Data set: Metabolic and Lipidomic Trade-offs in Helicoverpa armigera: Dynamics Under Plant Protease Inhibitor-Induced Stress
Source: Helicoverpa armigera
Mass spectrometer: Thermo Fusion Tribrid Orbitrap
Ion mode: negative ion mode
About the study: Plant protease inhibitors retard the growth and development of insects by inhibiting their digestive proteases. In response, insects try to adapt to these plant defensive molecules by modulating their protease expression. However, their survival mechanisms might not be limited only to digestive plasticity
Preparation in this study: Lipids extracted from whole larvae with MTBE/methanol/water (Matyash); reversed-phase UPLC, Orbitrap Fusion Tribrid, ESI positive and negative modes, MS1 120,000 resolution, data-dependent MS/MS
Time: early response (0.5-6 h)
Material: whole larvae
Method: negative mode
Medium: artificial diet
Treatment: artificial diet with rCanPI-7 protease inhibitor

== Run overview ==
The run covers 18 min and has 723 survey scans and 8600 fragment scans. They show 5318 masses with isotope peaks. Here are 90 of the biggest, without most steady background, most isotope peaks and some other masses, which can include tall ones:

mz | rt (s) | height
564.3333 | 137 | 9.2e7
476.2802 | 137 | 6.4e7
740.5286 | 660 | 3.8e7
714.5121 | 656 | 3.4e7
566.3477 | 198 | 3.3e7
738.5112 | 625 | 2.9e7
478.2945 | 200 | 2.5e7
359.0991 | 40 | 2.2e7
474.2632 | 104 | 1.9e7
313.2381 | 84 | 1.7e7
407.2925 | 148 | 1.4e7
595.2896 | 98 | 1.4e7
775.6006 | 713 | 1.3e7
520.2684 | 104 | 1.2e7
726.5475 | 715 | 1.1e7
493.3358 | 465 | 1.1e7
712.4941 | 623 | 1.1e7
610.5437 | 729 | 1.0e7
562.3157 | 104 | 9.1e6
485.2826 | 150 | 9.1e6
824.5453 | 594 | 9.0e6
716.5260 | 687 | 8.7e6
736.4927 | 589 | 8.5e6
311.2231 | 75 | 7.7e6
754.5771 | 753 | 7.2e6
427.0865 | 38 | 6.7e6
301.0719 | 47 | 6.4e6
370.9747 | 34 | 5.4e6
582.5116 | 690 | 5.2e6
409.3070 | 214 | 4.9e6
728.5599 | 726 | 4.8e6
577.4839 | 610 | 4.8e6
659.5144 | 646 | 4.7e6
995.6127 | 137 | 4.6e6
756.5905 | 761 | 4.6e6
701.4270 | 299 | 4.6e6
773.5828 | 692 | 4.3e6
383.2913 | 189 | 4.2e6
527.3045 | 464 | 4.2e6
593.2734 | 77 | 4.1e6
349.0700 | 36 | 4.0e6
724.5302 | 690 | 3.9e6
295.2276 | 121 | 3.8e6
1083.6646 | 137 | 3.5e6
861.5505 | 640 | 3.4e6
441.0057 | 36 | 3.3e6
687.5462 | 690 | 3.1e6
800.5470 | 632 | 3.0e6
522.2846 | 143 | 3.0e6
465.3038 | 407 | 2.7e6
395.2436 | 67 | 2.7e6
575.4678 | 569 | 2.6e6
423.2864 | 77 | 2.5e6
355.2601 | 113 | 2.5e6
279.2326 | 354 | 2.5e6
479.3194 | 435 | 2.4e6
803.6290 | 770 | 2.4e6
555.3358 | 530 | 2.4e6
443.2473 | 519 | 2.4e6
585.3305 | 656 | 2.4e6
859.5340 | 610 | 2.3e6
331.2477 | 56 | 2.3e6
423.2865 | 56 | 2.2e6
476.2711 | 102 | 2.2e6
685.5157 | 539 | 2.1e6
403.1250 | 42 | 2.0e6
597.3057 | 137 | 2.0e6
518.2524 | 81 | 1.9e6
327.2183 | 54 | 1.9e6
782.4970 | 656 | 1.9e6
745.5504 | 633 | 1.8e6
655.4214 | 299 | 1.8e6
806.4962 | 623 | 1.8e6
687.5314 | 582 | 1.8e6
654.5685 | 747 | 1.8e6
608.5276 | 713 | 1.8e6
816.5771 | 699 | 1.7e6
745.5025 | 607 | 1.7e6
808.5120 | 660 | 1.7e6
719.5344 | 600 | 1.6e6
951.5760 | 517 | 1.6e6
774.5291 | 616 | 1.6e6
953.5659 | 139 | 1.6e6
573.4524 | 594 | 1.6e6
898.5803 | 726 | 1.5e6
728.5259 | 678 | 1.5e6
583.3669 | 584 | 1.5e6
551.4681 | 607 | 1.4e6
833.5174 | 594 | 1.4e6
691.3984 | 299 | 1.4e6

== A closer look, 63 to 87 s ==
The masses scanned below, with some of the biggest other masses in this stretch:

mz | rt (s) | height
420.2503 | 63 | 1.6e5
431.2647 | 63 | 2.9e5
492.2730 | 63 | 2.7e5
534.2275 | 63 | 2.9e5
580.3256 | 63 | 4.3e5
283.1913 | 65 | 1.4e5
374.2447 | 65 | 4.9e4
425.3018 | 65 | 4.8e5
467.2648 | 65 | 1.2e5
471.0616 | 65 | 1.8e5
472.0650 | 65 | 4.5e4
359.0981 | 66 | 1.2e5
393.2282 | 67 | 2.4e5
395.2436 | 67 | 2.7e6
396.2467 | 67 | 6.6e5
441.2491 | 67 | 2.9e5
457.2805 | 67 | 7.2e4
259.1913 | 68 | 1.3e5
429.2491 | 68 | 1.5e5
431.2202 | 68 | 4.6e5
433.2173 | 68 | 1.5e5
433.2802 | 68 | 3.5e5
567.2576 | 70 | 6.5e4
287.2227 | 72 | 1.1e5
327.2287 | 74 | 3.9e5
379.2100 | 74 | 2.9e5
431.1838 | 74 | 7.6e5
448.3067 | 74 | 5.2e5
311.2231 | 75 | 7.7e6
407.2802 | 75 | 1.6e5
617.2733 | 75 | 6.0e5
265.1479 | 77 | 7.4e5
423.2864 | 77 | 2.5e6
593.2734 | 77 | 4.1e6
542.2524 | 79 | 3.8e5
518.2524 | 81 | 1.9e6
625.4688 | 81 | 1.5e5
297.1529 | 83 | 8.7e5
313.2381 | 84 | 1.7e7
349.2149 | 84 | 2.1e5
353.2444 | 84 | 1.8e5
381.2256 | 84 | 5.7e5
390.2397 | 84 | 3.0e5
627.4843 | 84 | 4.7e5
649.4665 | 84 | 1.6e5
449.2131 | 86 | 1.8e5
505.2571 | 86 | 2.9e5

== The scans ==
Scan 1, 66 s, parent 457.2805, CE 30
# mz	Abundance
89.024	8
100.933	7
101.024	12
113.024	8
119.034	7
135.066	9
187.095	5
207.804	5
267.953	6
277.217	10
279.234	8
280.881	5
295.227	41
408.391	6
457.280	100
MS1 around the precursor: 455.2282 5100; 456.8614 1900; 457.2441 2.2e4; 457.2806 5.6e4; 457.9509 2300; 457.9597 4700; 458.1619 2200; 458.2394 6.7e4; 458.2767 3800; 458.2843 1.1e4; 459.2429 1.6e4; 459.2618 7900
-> Likely formula C24H42O8 ([M-H]-, ion C24H41O8-).
Peaks: 89.024 = C3H5O3- | 101.024 = C4H5O3- | 113.024 = C5H5O3- | 119.034 = C4H7O4- | 135.066 = C5H11O4- | 277.217 = C18H29O2- (C6H12O6 lost) | 279.234 = C18H31O2- (C6H10O6 lost) | 295.227 = C18H31O3- (C6H10O5 lost) | 457.280 = precursor
Chance of each structure for C24H42O8 [M-H]-: 0.19 O=C(O)CCCCCCCC=CCC=CCCCCCOC1OC(CO)C(O)C(O)C1O | 0.04 CC(CCCC=CCC=CCCCCCCCC(=O)O)OC1OC(CO)C(O)C(O)C1O (in silico) | 0.03 CCCCCC(C=CC=CCCCCCCCC(=O)O)OC1OC(CO)C(O)C(O)C1O (in silico) | 0.74 something else

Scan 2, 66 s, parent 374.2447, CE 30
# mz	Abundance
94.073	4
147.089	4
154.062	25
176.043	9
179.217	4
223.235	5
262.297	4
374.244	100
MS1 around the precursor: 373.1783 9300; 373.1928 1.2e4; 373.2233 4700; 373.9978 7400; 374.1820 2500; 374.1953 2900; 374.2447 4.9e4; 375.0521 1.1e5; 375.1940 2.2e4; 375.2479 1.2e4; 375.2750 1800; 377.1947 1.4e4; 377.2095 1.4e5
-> The ion is C21H32N3O3-. This ion alone may not settle the call.
Peaks: 154.062 = C6H8N3O2- | 374.244 = precursor

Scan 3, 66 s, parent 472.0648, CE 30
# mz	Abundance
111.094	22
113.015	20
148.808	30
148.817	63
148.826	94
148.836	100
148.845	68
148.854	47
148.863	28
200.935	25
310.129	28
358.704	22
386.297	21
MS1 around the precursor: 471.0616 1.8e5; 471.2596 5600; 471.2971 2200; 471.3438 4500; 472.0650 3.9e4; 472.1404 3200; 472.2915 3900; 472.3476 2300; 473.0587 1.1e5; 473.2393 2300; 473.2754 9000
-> Reads as inorganic or metal-containing ion.

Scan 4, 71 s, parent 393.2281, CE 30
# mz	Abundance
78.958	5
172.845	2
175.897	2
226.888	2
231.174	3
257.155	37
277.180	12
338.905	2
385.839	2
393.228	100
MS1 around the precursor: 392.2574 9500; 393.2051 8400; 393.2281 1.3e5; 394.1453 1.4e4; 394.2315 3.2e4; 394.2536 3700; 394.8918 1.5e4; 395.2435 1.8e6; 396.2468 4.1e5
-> Best ion formula, uncertain: C22H33O6-.
Peaks: 231.174 = C16H23O- (C6H10O5 lost) | 257.155 = C17H21O2- (C5H12O4 lost) | 277.180 = C17H25O3- (C5H8O3 lost) | 393.228 = precursor

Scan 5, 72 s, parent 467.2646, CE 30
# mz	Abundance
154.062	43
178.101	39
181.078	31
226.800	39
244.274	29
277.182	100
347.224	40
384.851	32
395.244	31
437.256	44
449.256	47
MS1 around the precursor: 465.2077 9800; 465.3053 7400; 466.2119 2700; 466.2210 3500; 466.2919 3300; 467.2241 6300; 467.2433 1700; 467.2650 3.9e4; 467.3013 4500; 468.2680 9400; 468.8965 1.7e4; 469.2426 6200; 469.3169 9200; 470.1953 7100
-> Best ion formula, uncertain: C25H39O8-. This scan alone may not settle the call.
Peaks: 178.101 = C11H14O2-• | 277.182 = C17H25O3- (C8H14O5 lost) | 347.224 = C21H31O4- (C4H8O4 lost) | 395.244 = C22H35O6- (C3H4O2 lost) | 437.256 = C24H37O7- (CH2O lost) | 449.256 = C25H37O7- (H2O lost)

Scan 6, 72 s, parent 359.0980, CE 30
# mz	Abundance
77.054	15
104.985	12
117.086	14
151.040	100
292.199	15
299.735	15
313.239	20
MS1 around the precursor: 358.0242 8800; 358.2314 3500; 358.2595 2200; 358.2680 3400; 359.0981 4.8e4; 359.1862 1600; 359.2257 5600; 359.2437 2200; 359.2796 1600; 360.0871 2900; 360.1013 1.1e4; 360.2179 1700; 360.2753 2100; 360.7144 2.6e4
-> Likely formula C14H18O8 ([M+HCOO]-, ion C15H19O10-). This scan alone may not settle the call.
Peaks: 151.040 = C8H7O3-

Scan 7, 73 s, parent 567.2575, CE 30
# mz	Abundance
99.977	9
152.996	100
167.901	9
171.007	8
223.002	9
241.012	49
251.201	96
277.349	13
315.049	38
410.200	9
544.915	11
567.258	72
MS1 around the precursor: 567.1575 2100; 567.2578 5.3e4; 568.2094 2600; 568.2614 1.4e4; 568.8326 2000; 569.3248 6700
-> lysophosphatidylinositol; LPI 16:2; C25H45O12P; [M-H]-.
Peaks: 152.996 = C3H6O5P- | 171.007 = C3H8O6P- | 223.002 = C6H8O7P- | 241.012 = C6H10O8P- | 251.201 = C16H27O2- | 315.049 = C9H16O10P- | 567.258 = precursor

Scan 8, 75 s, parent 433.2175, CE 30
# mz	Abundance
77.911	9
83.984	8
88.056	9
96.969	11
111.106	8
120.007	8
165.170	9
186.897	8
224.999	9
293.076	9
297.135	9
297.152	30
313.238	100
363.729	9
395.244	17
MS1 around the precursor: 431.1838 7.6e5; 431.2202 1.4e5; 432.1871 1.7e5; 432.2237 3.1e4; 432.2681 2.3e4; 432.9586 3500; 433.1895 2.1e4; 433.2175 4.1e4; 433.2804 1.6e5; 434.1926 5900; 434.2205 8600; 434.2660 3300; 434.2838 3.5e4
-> Best ion formula, uncertain: C22H36ClO6-. What was isolated is the M+2 isotope of that ion. The spectrum may be mixed.

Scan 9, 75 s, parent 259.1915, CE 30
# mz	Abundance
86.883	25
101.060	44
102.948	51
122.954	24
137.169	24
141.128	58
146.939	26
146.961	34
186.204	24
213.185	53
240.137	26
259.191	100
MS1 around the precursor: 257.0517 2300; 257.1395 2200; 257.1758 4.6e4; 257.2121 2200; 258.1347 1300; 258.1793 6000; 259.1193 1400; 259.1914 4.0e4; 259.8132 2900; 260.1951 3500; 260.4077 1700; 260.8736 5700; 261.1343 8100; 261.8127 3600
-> Best ion formula, uncertain: C14H27O4-.

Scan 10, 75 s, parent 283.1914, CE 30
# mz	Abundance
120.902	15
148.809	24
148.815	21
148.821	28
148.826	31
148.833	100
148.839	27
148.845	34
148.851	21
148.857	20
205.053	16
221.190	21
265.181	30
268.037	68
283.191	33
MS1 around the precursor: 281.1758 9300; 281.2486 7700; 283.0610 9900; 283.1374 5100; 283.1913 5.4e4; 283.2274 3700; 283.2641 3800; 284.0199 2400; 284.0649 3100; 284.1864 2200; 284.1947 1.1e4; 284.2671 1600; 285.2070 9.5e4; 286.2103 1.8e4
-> Best ion formula, uncertain: C16H27O4-. This scan alone may not settle the call. Much of the strong signal is not assigned to this ion.

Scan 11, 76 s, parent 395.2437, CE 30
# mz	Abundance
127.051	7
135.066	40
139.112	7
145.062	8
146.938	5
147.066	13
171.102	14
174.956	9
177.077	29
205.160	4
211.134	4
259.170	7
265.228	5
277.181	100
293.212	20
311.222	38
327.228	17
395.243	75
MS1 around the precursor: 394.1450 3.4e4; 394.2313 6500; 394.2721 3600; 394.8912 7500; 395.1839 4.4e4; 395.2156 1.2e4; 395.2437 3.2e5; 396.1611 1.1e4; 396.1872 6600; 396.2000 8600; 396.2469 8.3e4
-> [M-H]- of C22H36O6; best candidate, uncertain: CC(C)(C)c1cc(CCC(=O)OCC(CO)(CO)CO)cc(C(C)(C)C)c1O.
Peaks: 135.066 = C5H11O4- | 139.112 = C9H15O- | 147.066 = C6H11O4- | 171.102 = C9H15O3- | 177.077 = C7H13O5- | 205.160 = C14H21O- (C8H14O5 lost) | 211.134 = C12H19O3- (C10H16O3 lost) | 259.170 = C17H23O2- (C5H12O4 lost) | 277.181 = C17H25O3- (C5H10O3 lost) | 293.212 = C18H29O3- (C4H6O3 lost) | 311.222 = C18H31O4- (C4H4O2 lost) | 395.243 = precursor
Chance of each structure for C22H36O6 [M-H]-: 0.63 CC(C)(C)c1cc(CCC(=O)OCC(CO)(CO)CO)cc(C(C)(C)C)c1O | 0.37 something else

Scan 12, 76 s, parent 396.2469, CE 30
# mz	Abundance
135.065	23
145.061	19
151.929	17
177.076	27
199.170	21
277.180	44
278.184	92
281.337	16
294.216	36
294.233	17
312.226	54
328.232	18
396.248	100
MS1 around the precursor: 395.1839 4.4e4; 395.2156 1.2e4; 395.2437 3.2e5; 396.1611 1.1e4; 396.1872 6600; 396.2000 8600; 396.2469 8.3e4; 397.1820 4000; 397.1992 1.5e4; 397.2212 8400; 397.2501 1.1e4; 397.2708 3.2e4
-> Best ion formula, uncertain: C22H35O6-. What was isolated is the M+1 isotope of that ion.

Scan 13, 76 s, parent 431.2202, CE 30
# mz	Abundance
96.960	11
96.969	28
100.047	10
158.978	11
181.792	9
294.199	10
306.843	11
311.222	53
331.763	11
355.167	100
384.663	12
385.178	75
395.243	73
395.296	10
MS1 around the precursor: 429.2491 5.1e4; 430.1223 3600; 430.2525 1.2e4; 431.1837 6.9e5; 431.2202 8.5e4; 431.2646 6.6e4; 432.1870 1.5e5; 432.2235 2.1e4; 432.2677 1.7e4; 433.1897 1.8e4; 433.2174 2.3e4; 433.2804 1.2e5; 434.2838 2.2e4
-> Comes out with scan 11, and the two masses fit one molecule, C22H36O6, as [M-H]- there and [M+Cl]- here. [M+Cl]- of C22H36O6; best candidate, uncertain: CC(C)(C)c1cc(CCC(=O)OCC(CO)(CO)CO)cc(C(C)(C)C)c1O. This ion alone may not settle the call. The spectrum may be mixed.
Peaks: 96.969 = CH2ClO3- | 311.222 = C18H31O4- (C4H5ClO2 lost) | 355.167 = C19H28ClO4- (C3H8O2 lost) | 385.178 = C20H30ClO5- (C2H6O lost) | 395.243 = C22H35O6- (HCl lost)

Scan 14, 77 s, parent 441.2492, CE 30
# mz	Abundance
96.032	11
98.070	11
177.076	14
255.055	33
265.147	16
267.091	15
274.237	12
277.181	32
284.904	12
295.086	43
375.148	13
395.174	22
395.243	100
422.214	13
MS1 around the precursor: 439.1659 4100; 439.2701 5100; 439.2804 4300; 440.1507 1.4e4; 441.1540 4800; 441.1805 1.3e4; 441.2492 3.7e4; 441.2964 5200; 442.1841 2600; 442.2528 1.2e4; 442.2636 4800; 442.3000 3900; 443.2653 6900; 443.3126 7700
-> Comes out with scan 11, and together they fit one molecule, C22H36O6, as [M-H]- there and [M+HCOO]- here. The ion is then C23H37O8-.

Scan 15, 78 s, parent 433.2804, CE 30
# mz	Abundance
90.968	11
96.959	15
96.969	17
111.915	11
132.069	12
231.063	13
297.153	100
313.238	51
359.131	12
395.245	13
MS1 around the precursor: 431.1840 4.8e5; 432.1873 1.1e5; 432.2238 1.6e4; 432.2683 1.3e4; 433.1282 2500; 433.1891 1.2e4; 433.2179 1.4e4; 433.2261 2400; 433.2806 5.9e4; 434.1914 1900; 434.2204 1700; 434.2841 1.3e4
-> The ion is C22H41O8-. This scan alone may not settle the call.

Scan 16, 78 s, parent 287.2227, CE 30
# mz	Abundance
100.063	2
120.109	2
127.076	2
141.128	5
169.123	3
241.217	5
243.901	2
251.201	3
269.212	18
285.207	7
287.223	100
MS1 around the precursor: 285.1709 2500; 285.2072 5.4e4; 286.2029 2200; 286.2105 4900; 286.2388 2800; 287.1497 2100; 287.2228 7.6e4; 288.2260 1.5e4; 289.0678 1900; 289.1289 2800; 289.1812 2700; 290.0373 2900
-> The ion is C16H31O4-. Class: Fatty Acyls.
Peaks: 127.076 = C7H11O2- (C9H20O2 lost) | 141.128 = C9H17O- (C7H14O3 lost) | 169.123 = C10H17O2- (C6H14O2 lost) | 241.217 = C15H29O2- (CH2O2 lost) | 251.201 = C16H27O2- (2 H2O lost) | 269.212 = C16H29O3- (H2O lost) | 287.223 = precursor

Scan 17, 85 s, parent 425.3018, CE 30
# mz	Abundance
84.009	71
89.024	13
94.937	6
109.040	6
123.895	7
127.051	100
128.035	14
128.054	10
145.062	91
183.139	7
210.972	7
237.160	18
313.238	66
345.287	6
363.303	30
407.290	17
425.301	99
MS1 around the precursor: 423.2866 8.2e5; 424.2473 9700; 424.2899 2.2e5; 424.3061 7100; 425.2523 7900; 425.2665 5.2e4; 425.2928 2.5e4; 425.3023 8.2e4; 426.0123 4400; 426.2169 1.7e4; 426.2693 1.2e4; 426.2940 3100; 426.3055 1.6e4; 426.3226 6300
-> Likely formula C23H42N2O5 ([M-H]-, ion C23H41N2O5-).
Peaks: 84.009 = C3H2NO2- | 89.024 = C3H5O3- | 109.040 = C5H5N2O- | 127.051 = C5H7N2O2- | 128.035 = C5H6NO3- | 145.062 = C5H9N2O3- | 183.139 = C11H19O2- | 237.160 = C13H21N2O2- (C10H20O3 lost) | 313.238 = C18H33O4- (C5H8N2O lost) | 363.303 = C22H39N2O2- (CH2O3 lost) | 407.290 = C23H39N2O4- (H2O lost) | 425.301 = precursor
Chance of each structure for C23H42N2O5 [M-H]-: 0.05 CCCCCCCCC1OC1CCCCCCCC(=O)NC(CCC(N)=O)C(=O)O (in silico) | 0.95 something else

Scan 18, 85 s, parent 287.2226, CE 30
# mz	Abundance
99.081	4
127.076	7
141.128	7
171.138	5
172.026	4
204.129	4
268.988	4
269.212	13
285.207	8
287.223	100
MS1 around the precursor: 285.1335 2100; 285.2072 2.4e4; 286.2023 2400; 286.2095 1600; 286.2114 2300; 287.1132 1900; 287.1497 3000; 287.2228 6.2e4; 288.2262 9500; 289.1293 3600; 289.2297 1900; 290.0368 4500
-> The ion is C16H31O4-.
Peaks: 99.081 = C6H11O- (C10H20O3 lost) | 127.076 = C7H11O2- (C9H20O2 lost) | 141.128 = C9H17O- (C7H14O3 lost) | 171.138 = C10H19O2- (C6H12O2 lost) | 269.212 = C16H29O3- (H2O lost) | 287.223 = precursor

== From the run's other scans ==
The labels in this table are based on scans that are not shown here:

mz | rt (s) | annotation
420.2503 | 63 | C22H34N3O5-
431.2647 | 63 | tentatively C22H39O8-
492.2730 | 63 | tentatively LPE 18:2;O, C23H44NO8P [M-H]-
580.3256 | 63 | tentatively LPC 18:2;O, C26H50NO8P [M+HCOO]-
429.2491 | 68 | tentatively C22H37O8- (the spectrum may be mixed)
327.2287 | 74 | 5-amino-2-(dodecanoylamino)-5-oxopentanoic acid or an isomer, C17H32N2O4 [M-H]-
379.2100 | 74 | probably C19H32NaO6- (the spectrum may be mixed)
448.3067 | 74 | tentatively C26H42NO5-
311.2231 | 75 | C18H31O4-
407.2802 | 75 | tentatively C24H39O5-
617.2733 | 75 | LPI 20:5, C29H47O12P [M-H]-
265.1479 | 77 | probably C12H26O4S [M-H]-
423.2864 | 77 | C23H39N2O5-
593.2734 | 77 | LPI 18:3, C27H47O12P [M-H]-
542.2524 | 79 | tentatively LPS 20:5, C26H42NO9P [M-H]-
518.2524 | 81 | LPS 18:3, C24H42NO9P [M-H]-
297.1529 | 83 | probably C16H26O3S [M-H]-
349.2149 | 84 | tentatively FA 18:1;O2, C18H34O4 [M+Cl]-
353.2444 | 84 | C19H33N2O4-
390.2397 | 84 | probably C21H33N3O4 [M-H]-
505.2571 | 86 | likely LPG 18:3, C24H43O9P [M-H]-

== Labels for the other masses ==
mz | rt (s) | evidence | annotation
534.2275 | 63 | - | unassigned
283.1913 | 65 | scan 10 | tentatively C16H27O4- (the spectrum may be mixed)
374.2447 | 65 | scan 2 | probably C21H32N3O3-
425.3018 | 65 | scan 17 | probably C23H42N2O5 [M-H]-
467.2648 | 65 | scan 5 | tentatively C25H39O8-
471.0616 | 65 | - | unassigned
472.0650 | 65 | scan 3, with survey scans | probably an isotope peak of 471.0616
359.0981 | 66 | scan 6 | probably C14H18O8 [M+HCOO]-
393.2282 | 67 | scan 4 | tentatively C22H33O6-
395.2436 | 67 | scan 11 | tentatively CC(C)(C)c1cc(CCC(=O)OCC(CO)(CO)CO)cc(C(C)(C)C)c1O, C22H36O6 [M-H]-, usually a lab contaminant
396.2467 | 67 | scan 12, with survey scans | probably an isotope peak of 395.2436
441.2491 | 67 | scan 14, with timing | probably [M+HCOO]- of the molecule that gives 395.2436 (C22H36O6), usually a lab contaminant
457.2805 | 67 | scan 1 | probably C24H42O8 [M-H]-
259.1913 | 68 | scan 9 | tentatively C14H27O4-
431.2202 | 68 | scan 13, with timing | probably [M+Cl]- of the molecule that gives 395.2436 (C22H36O6), usually a lab contaminant
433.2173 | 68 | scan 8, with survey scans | probably an isotope peak of 431.2202
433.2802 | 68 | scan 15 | probably C22H41O8-
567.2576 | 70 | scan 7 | LPI 16:2, C25H45O12P [M-H]-
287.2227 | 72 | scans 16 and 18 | C16H31O4-
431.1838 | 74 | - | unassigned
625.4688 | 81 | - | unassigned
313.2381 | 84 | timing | probably [M-H]- of the molecule that gives 349.2149 (tentatively FA 18:1;O2)
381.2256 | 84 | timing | probably [M-H+HCOONa]- of the molecule that gives 349.2149 (tentatively FA 18:1;O2)
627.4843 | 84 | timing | probably [2M-H]- of the molecule that gives 349.2149 (tentatively FA 18:1;O2)
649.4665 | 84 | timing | probably [2M+Na-2H]- of the molecule that gives 349.2149 (tentatively FA 18:1;O2)
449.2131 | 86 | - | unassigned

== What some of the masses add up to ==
- At 67 s, 3 masses probably come from one molecule, tentatively CC(C)(C)c1cc(CCC(=O)OCC(CO)(CO)CO)cc(C(C)(C)C)c1O (C22H36O6), usually a lab contaminant: 395.2436 [M-H]-, 441.2491 [M+HCOO]- and 431.2202 [M+Cl]-.
- At 84 s, 5 masses probably come from one molecule, tentatively FA 18:1;O2 (C18H34O4): 349.2149 [M+Cl]-, 313.2381 [M-H]-, 381.2256 [M-H+HCOONa]-, 627.4843 [2M-H]- and 649.4665 [2M+Na-2H]-.